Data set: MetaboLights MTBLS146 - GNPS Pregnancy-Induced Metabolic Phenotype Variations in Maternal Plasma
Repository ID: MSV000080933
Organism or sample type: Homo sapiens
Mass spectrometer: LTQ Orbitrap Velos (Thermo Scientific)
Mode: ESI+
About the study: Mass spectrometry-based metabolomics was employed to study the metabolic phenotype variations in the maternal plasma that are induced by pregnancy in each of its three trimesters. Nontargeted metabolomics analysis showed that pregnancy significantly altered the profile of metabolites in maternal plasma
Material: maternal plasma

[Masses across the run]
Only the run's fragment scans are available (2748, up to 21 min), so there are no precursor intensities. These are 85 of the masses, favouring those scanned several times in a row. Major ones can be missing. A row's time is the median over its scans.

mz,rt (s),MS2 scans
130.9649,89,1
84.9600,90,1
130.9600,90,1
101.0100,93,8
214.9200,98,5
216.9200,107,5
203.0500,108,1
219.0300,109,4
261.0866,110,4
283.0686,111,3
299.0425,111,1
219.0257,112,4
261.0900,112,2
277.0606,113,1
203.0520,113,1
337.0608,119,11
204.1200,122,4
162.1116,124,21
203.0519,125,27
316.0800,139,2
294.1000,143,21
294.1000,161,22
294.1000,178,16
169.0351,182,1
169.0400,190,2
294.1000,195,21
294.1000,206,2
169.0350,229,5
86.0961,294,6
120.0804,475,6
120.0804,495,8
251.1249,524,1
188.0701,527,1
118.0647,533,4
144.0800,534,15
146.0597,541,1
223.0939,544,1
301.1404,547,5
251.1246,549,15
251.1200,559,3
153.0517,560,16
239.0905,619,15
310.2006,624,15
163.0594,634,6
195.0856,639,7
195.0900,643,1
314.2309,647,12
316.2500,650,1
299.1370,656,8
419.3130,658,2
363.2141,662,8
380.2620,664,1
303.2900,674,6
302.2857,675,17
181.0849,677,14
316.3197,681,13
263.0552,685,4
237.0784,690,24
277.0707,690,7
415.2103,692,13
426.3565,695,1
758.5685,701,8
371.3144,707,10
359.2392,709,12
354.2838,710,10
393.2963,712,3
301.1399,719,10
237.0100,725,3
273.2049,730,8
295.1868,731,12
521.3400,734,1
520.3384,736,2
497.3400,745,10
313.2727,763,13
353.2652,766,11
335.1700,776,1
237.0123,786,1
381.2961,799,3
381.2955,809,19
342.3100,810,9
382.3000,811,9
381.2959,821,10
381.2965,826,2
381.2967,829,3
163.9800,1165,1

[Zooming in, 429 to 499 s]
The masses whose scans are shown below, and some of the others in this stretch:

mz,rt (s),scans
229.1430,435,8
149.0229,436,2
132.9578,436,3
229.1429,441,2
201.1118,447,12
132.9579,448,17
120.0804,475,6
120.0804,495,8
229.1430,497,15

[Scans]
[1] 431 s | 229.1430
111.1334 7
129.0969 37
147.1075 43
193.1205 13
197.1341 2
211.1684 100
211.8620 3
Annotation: Best ion formula, uncertain: C12H21O4+. This scan alone may not settle the call. Much of the strong signal is not assigned to this ion.

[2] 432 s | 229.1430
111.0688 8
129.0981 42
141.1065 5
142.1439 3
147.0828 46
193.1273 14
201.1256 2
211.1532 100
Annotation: Best ion formula, uncertain: C12H21O4+. This scan alone may not settle the call. Much of the strong signal is not assigned to this ion.

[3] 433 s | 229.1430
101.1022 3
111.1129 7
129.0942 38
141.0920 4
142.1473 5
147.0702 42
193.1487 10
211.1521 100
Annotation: Ion formula C12H21O4+; adduct and structure open. This scan alone may not settle the call. Much of the strong signal is not assigned to this ion.

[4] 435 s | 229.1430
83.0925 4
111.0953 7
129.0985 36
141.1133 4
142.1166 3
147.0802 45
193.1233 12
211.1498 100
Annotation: Best ion formula, uncertain: C12H21O4+. This scan alone may not settle the call. Much of the strong signal is not assigned to this ion.

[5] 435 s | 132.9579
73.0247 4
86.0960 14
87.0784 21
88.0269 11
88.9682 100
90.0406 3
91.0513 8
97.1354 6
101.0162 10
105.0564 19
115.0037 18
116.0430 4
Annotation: Reads as inorganic or metal-containing ion. This scan alone may not settle the call. Estimated probability 0.75.

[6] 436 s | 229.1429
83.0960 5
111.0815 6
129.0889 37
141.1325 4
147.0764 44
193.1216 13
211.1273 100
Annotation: Best ion formula, uncertain: C12H21O4+. This scan alone may not settle the call. Much of the strong signal is not assigned to this ion.

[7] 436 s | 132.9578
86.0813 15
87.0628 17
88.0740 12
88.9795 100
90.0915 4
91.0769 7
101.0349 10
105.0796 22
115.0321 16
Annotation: Reads as inorganic or metal-containing ion. Estimated probability 0.80.

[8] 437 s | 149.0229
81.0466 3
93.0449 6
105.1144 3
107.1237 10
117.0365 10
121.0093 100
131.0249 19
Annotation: Best ion formula, uncertain: C8H5O3+. This scan alone may not settle the call. Much of the strong signal is not assigned to this ion.

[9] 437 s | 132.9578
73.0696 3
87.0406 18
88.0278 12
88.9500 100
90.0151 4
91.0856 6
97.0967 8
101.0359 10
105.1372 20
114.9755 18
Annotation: Reads as inorganic or metal-containing ion. This scan alone may not settle the call. Estimated probability 0.69.

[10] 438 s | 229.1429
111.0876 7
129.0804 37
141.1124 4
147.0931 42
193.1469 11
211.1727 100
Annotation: Ion formula C12H21O4+; adduct and structure open. This scan alone may not settle the call. Much of the strong signal is not assigned to this ion.

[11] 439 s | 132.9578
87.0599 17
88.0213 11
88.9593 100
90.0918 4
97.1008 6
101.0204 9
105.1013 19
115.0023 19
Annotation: Reads as inorganic or metal-containing ion. This scan alone may not settle the call. Estimated probability 0.70.

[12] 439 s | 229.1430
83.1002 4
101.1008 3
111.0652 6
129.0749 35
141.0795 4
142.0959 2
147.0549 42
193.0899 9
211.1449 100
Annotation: Ion formula C12H21O4+; adduct and structure open. This scan alone may not settle the call. Much of the strong signal is not assigned to this ion.

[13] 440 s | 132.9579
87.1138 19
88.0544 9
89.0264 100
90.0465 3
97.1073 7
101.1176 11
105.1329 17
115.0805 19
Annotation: Reads as inorganic or metal-containing ion. This scan alone may not settle the call. Estimated probability 0.63.

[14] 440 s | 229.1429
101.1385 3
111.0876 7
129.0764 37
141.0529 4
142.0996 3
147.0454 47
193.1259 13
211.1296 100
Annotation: Best ion formula, uncertain: C12H21O4+. This scan alone may not settle the call.

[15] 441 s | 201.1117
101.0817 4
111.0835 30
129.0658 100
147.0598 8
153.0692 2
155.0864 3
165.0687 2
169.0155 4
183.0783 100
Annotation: Best ion formula, uncertain: C10H17O4+. This scan alone may not settle the call. Much of the strong signal is not assigned to this ion.

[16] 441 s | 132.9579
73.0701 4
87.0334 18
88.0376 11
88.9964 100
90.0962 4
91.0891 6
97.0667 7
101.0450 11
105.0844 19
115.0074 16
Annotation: Reads as inorganic or metal-containing ion. This scan alone may not settle the call. Estimated probability 0.67.

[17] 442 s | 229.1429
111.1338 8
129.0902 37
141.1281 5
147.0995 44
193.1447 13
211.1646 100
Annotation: Best ion formula, uncertain: C12H21O4+. This scan alone may not settle the call. Much of the strong signal is not assigned to this ion.

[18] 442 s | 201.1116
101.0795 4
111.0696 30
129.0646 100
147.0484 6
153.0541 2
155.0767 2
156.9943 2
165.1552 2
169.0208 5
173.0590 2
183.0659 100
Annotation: Best ion formula, uncertain: C10H17O4+. This scan alone may not settle the call. Much of the strong signal is not assigned to this ion.

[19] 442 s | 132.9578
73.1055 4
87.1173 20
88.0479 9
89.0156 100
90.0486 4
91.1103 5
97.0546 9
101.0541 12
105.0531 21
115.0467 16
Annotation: Reads as inorganic or metal-containing ion. This scan alone may not settle the call. Estimated probability 0.67.

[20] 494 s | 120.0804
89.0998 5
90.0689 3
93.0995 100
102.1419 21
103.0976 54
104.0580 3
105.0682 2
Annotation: Best ion formula, uncertain: C8H10N+. This scan alone may not settle the call. Much of the strong signal is not assigned to this ion.

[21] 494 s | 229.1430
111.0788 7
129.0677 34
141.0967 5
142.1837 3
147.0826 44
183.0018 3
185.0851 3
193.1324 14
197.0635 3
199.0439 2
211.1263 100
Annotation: Best ion formula, uncertain: C12H21O4+. This scan alone may not settle the call. Much of the strong signal is not assigned to this ion.

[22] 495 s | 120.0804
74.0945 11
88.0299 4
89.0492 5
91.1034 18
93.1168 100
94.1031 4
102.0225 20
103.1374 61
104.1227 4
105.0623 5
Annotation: Best ion formula, uncertain: C8H10N+. This scan alone may not settle the call. Much of the strong signal is not assigned to this ion.

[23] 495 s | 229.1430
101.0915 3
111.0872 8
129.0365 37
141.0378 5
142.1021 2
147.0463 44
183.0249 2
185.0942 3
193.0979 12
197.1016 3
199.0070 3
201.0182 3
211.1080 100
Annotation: Best ion formula, uncertain: C12H21O4+. This scan alone may not settle the call. Much of the strong signal is not assigned to this ion.

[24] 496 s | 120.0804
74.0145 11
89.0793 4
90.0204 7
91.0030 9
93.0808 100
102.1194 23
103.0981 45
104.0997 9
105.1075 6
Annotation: Best ion formula, uncertain: C8H10N+. This scan alone may not settle the call. Much of the strong signal is not assigned to this ion.

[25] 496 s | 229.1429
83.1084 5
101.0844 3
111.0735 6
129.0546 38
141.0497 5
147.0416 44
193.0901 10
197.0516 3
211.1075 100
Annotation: Best ion formula, uncertain: C12H21O4+. This scan alone may not settle the call. Much of the strong signal is not assigned to this ion.

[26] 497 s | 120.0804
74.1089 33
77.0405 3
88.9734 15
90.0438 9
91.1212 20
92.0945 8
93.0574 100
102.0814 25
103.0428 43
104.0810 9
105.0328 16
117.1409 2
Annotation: Best ion formula, uncertain: C8H10N+. This scan alone may not settle the call.

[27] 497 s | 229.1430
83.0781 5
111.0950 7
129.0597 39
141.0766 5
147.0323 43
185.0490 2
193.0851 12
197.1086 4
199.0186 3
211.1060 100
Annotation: Best ion formula, uncertain: C12H21O4+. This scan alone may not settle the call. Much of the strong signal is not assigned to this ion.

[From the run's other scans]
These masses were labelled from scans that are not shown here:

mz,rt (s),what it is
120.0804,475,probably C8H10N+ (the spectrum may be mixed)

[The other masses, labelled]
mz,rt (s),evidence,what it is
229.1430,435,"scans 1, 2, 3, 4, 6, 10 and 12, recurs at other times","tentatively C12H21O4+ (the spectrum may be mixed) (perhaps background, or a peak's tail)"
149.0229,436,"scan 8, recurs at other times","tentatively C8H5O3+ (the spectrum may be mixed) (perhaps background, or a peak's tail)"
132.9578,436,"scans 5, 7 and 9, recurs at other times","probably an inorganic or metal-containing ion (perhaps background, or a peak's tail)"
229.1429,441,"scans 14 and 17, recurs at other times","tentatively C12H21O4+ (perhaps background, or a peak's tail)"
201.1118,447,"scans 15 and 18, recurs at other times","tentatively C10H17O4+ (the spectrum may be mixed) (perhaps background, or a peak's tail)"
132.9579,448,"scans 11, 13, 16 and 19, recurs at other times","probably an inorganic or metal-containing ion (perhaps background, or a peak's tail)"
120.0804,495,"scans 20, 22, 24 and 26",tentatively C8H10N+ (the spectrum may be mixed)
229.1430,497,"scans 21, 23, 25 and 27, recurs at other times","tentatively C12H21O4+ (the spectrum may be mixed) (perhaps background, or a peak's tail)"